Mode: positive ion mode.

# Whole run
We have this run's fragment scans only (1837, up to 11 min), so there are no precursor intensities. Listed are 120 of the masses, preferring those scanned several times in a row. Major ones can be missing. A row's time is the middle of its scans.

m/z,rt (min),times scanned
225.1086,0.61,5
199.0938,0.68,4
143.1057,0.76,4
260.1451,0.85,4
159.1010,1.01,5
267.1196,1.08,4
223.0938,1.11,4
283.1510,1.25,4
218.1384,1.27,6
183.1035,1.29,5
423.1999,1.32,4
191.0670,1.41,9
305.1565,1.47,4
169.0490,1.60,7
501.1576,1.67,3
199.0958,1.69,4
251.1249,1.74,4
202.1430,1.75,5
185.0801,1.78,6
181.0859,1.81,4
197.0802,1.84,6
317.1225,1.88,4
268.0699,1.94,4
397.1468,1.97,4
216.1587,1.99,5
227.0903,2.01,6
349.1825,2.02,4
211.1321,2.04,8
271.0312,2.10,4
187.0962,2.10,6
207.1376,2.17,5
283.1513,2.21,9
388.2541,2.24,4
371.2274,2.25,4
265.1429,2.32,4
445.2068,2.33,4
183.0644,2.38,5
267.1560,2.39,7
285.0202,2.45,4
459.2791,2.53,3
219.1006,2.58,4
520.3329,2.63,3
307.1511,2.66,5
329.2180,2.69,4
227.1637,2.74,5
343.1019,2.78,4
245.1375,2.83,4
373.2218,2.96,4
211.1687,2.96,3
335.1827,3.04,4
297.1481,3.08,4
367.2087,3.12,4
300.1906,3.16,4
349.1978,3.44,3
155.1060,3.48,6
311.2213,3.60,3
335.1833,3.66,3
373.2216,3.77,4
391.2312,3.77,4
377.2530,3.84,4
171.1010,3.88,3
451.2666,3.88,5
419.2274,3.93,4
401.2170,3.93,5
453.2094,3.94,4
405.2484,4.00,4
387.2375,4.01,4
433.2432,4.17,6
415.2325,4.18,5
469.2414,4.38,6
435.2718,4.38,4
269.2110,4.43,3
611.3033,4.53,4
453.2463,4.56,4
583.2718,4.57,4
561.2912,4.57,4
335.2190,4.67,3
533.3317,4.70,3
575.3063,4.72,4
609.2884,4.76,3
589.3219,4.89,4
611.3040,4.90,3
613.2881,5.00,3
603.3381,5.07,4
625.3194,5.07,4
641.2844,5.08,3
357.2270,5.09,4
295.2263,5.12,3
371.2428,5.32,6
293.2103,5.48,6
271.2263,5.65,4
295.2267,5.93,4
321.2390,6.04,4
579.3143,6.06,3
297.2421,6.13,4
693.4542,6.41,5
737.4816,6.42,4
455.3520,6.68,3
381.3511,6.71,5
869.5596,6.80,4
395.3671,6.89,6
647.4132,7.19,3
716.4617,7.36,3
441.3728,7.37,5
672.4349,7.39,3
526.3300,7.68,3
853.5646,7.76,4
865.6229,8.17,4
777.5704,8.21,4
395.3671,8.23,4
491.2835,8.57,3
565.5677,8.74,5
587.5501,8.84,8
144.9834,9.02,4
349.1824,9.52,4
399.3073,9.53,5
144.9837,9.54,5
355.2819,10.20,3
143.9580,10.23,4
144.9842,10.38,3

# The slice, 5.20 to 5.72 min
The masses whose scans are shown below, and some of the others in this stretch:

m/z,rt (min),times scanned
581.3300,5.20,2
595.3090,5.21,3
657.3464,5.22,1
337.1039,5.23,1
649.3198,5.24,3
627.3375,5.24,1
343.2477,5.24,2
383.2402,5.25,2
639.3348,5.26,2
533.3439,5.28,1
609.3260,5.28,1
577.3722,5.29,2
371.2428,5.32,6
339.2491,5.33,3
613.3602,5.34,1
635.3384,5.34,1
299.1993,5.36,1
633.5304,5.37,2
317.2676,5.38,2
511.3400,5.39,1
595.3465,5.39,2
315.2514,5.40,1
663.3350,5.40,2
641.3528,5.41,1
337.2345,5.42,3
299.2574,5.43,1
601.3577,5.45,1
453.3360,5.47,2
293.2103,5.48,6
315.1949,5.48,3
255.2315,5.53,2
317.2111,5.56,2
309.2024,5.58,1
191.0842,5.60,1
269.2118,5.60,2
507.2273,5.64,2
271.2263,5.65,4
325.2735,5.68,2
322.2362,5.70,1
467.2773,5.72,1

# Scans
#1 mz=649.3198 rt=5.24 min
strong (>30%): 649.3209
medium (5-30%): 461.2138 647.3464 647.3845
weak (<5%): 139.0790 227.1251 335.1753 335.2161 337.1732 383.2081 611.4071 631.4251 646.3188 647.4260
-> No confident formula. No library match.

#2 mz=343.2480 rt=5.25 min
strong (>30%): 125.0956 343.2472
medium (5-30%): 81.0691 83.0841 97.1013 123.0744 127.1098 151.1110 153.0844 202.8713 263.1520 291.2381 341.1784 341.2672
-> Ion formula probably C19H35O5+. This scan alone may not settle the call.

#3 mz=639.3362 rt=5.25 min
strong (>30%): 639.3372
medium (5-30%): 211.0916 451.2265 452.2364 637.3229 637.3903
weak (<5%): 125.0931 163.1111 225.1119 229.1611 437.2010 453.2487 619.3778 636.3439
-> Ion formula probably C32H48N4NaO8+. (p = 0.58).
Annotated peaks:
  125.0931: C6H14NaO+
  163.1111: C11H15O+
  211.0916: C6H15N2O6+
  225.1119: C12H17O4+
  639.3372: precursor
Chance of each structure for C32H48N4O8 [M+Na]+:
  alvespimycin, COC1C=CC=C(C)C(=O)NC2=CC(=O)C(NCCN(C)C)=C(CC(C)CC(OC)C(O)C(C)C=C(C)C1OC(N)=O)C2=O (12%)
  something else (88%)

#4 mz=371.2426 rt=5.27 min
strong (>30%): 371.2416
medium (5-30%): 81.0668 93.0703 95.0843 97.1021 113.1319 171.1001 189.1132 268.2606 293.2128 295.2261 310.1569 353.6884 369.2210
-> Ion formula probably C20H35O6+.

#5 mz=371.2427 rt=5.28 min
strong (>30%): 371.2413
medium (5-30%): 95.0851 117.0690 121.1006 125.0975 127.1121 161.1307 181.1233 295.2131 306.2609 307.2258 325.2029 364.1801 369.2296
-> Ion formula probably C20H35O6+. This scan alone may not settle the call.

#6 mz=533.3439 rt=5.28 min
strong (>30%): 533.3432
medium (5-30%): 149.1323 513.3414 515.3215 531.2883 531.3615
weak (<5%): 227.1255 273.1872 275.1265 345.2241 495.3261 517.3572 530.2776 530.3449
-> Small ions: 149.1323 C11H17+. No confident formula. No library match.

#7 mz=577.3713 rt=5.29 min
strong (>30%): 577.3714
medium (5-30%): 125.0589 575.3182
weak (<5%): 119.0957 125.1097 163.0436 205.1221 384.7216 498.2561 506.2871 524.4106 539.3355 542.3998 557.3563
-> No confident formula. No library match.

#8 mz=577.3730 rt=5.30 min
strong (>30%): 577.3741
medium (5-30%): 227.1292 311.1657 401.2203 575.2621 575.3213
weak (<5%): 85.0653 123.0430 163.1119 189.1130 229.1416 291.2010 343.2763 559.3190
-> Small ions: 163.1119 C11H15O+, 85.0653 C5H9O+. No confident formula. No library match.

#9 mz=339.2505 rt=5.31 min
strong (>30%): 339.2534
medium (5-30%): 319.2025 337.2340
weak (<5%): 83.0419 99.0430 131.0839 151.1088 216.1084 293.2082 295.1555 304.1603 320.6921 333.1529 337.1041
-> Mass differences fit C2H6O to 293.2082. No confident formula. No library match.

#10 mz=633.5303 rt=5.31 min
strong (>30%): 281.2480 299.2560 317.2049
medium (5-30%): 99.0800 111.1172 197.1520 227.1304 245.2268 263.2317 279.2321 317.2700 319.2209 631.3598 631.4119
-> Ion formula probably C36H73O8+.

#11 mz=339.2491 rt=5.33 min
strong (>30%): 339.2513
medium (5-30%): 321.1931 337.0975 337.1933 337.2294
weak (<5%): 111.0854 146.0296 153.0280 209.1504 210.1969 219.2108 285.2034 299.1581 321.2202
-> Ion formula probably C18H36NaO4+. This scan alone may not settle the call.

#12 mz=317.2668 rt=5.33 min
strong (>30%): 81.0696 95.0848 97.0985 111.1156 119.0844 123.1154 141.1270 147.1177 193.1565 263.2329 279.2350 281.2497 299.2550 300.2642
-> Ion formula probably C18H37O4+. This scan alone may not settle the call.

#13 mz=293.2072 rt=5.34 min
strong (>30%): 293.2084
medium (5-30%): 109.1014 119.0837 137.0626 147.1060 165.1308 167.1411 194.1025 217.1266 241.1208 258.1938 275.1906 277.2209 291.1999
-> Ion formula probably C16H30NaO3+. Another ion of the same compound would help confirm this.

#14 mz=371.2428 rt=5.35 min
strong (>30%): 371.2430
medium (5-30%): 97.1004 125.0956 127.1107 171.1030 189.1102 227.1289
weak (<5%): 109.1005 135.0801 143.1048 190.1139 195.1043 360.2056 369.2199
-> Ion formula probably C20H35O6+. This scan alone may not settle the call. (p = 0.81).
Annotated peaks:
  97.1004: C7H13+
  109.1005: C8H13+
  125.0956: C8H13O+
  127.1107: C8H15O+
  135.0801: C9H11O+
  371.2430: precursor

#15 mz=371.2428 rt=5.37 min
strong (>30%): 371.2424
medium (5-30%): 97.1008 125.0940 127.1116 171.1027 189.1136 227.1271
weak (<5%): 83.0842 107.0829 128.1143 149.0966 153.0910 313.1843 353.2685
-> Ion formula probably C20H35O6+. This scan alone may not settle the call.

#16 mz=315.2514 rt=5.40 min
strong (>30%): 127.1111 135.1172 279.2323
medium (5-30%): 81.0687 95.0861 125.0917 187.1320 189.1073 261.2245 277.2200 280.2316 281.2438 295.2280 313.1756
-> Ion formula probably C18H35O4+. This scan alone may not settle the call. (p = 0.87).
Annotated peaks:
  95.0861: C7H11+
  127.1111: C8H15O+
  135.1172: C10H15+
  187.1320: C10H19O3+
  279.2323: C18H31O2+ (loss of 2 H2O)

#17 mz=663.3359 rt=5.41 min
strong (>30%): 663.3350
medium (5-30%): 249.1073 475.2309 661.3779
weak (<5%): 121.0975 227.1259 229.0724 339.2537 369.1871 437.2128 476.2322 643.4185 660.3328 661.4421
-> Ion formula probably C33H52NaO12+. This scan alone may not settle the call.

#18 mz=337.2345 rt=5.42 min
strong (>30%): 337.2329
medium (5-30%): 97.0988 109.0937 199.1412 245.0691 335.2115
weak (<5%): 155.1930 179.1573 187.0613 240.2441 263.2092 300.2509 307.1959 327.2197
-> Ion formula C18H34NaO4+; adduct and structure open. Another ion of the same compound would help confirm this.

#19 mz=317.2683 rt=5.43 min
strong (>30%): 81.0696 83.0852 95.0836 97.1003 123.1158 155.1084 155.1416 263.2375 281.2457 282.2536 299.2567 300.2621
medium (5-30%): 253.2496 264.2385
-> Ion C18H37O4+, likely [M+H]+ of C18H36O4; structure open. (p = 0.74).
Annotated peaks:
  81.0696: C6H9+
  83.0852: C6H11+
  97.1003: C7H13+
  123.1158: C9H15+
  263.2375: C18H31O+ (loss of 3 H2O)
  281.2457: C18H33O2+ (loss of 2 H2O)
  299.2567: C18H35O3+ (loss of H2O)
Chance of each structure for C18H36O4 [M+H]+:
  9,10-Dihydroxystearic acid, CCCCCCCCC(O)C(O)CCCCCCCC(=O)O (26%)
  8,11-dihydroxyoctadecanoic acid, CCCCCCCC(O)CCC(O)CCCCCCC(=O)O (5%)
  9,12-dihydroxy stearic acid, CCCCCCC(O)CCC(O)CCCCCCCC(=O)O (4%)
  15,16-Dihydroxyoctadecanoic acid, CCC(O)C(O)CCCCCCCCCCCCCC(=O)O (3%)
  something else (62%)

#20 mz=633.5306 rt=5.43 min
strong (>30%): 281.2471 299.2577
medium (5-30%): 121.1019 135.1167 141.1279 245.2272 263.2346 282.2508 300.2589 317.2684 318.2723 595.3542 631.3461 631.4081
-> Ion formula C36H73O8+; adduct and structure open. Another ion of the same compound would help confirm this. (p = 0.91).
Annotated peaks:
  121.1019: C9H13+
  135.1167: C10H15+
  141.1279: C9H17O+
  281.2471: C18H33O2+
  299.2577: C18H35O3+
  317.2684: C18H37O4+

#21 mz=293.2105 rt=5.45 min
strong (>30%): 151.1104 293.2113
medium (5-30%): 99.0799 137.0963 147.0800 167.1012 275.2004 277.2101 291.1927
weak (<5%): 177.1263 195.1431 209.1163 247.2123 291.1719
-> Ion formula probably C18H29O3+.

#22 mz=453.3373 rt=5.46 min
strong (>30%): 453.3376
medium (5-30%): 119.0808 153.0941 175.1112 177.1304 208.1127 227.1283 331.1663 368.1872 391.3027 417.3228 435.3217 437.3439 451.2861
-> Ion formula probably C30H45O3+. This scan alone may not settle the call.

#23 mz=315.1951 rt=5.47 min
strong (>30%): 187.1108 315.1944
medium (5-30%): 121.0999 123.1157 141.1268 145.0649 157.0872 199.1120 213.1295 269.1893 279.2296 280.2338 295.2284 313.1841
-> Likely CC(C)c1ccc2c(c1)C(=O)CC1C(C)(C(=O)O)CCCC21C or a close isomer (C20H26O3, [M+H]+). (p = 0.75). Class: Prenol lipids.
Annotated peaks:
  123.1157: C9H15+
  141.1268: C9H17O+
  145.0649: C10H9O+
  187.1108: C13H15O+
  199.1120: C14H15O+
  269.1893: C19H25O+ (loss of CH2O2)
  315.1944: precursor
Chance of each structure for C20H26O3 [M+H]+:
  CC(C)c1ccc2c(c1)C(=O)CC1C(C)(C(=O)O)CCCC21C (43%)
  CCc1c(C)ccc2c1C(=O)CC1C(C)(C(=O)O)CCCC21C (3%)
  something else (54%)

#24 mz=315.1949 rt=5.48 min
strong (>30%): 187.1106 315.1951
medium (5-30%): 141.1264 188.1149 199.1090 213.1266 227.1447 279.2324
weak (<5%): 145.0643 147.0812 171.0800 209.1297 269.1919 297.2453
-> Tentatively CC(C)c1ccc2c(c1)C(=O)CC1C(C)(C(=O)O)CCCC21C or a related isomer (C20H26O3, [M+H]+). This scan alone may not settle the call. (p = 0.60).
Annotated peaks:
  141.1264: C9H17O+
  145.0643: C10H9O+
  171.0800: C12H11O+
  187.1106: C13H15O+
  213.1266: C15H17O+
  315.1951: precursor
Chance of each structure for C20H26O3 [M+H]+:
  CC(C)c1ccc2c(c1)C(=O)CC1C(C)(C(=O)O)CCCC21C (39%)
  CCc1c(C)ccc2c1C(=O)CC1C(C)(C(=O)O)CCCC21C (4%)
  CC(C)c1ccc2c(c1)C(=O)CC1C(C)(OC=O)CCCC21C (4%)
  something else (53%)

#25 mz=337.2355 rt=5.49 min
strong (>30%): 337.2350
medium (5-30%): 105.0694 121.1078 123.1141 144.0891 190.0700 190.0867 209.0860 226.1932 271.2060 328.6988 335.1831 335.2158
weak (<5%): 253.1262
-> Ion formula probably C18H34NaO4+. Another ion of the same compound would help confirm this.

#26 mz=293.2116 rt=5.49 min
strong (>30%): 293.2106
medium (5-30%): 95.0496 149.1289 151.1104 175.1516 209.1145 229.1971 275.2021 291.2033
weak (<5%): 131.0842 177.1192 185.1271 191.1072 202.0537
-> Ion formula probably C18H29O3+. This scan alone may not settle the call.

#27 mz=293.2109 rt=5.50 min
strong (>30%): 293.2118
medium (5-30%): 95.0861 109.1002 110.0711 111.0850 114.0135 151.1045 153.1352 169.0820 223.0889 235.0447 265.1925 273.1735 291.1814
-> Ion formula probably C18H29O3+.

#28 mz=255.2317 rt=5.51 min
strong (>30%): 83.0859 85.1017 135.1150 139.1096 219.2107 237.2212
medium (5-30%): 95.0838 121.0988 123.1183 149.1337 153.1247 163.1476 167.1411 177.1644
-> Ion formula C16H31O2+; adduct and structure open. This scan alone may not settle the call.

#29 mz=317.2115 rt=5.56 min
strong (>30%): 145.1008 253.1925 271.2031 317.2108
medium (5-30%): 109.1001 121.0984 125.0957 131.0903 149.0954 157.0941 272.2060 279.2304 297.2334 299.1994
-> Ion formula C20H29O3+; adduct and structure open.

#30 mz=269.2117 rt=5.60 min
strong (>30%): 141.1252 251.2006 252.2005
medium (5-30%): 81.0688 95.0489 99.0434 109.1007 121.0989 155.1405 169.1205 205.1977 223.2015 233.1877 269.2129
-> Ion formula probably C16H29O3+. (p = 0.86).
Annotated peaks:
  81.0688: C6H9+
  95.0489: C6H7O+
  99.0434: C5H7O2+
  109.1007: C8H13+
  251.2006: C16H27O2+ (loss of H2O)
  269.2129: precursor

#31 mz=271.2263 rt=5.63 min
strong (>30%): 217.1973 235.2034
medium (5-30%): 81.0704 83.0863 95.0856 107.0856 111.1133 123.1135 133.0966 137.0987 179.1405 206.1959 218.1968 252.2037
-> Ion formula C16H31O3+; adduct and structure open. Much of the strong signal is not assigned to this ion.

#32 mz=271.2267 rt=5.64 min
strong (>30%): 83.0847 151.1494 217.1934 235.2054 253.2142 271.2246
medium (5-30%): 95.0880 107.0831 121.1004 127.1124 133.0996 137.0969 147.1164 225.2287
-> Mass differences fit 2 H2O to 235.2054. Small ions: 83.0847 C6H11+. No confident formula. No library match.

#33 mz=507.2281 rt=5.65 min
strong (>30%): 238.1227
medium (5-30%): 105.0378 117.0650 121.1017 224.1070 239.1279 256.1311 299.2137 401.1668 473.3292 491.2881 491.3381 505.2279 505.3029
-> [M+H]+ of C32H30N2O4, probably Asperphenamate, O=C(NC(COC(=O)C(Cc1ccccc1)NC(=O)c1ccccc1)Cc1ccccc1)c1ccccc1.

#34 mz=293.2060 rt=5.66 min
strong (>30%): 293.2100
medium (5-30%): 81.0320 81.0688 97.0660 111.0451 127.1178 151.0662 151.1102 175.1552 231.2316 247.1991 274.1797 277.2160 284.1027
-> Mass differences fit CH2O2 to 247.1991. No confident formula. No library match.

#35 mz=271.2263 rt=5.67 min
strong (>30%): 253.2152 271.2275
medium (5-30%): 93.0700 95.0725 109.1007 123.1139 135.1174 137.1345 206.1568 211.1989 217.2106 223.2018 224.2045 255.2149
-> Mass differences fit H2O to 253.2152. Small ions: 109.1007 C8H13+. No confident formula. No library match.

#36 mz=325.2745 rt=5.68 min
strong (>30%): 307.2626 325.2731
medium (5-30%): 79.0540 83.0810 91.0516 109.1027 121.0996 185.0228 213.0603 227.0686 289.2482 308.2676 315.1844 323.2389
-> Ion formula probably C20H37O3+. (p = 0.75).
Annotated peaks:
  79.0540: C6H7+
  307.2626: C20H35O2+ (loss of H2O)
  325.2731: precursor

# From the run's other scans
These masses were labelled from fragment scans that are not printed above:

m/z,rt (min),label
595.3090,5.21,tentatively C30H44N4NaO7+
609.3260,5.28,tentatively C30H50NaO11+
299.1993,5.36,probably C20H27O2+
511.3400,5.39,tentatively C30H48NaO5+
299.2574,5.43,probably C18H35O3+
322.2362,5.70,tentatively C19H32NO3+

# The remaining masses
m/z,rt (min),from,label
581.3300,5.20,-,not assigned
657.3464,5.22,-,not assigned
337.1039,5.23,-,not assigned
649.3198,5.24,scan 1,not assigned
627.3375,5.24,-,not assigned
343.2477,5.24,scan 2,tentatively C19H35O5+
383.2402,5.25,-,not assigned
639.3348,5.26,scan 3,tentatively C32H48N4NaO8+
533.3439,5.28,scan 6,not assigned
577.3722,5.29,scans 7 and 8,not assigned
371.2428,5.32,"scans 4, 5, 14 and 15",tentatively C20H35O6+
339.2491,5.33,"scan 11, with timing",probably [M+Na]+ of the molecule that gives 317.2676 (C18H36O4)
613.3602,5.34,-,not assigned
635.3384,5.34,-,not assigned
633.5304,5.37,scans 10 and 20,tentatively C36H73O8+
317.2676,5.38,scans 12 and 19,probably C18H36O4 [M+H]+
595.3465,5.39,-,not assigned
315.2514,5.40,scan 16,tentatively C18H35O4+
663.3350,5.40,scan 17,tentatively C33H52NaO12+
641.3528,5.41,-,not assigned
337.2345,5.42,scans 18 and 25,probably C18H34NaO4+
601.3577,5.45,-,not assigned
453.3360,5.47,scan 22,tentatively C30H45O3+
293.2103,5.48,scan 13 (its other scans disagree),tentatively C16H30NaO3+
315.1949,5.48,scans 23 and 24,"likely CC(C)c1ccc2c(c1)C(=O)CC1C(C)(C(=O)O)CCCC21C or an isomer, C20H26O3 [M+H]+"
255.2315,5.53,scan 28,probably C16H31O2+
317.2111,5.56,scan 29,probably C20H29O3+
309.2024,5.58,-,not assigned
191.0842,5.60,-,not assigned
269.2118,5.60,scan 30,tentatively C16H29O3+
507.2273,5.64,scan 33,"likely Asperphenamate, C32H30N2O4 [M+H]+"
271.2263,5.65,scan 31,probably C16H31O3+ (the spectrum may be mixed)
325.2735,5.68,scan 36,tentatively C20H37O3+
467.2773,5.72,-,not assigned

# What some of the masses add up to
- At 5.38 min, 2 masses probably come from one molecule, C18H36O4: 317.2676 [M+H]+ and 339.2491 [M+Na]+.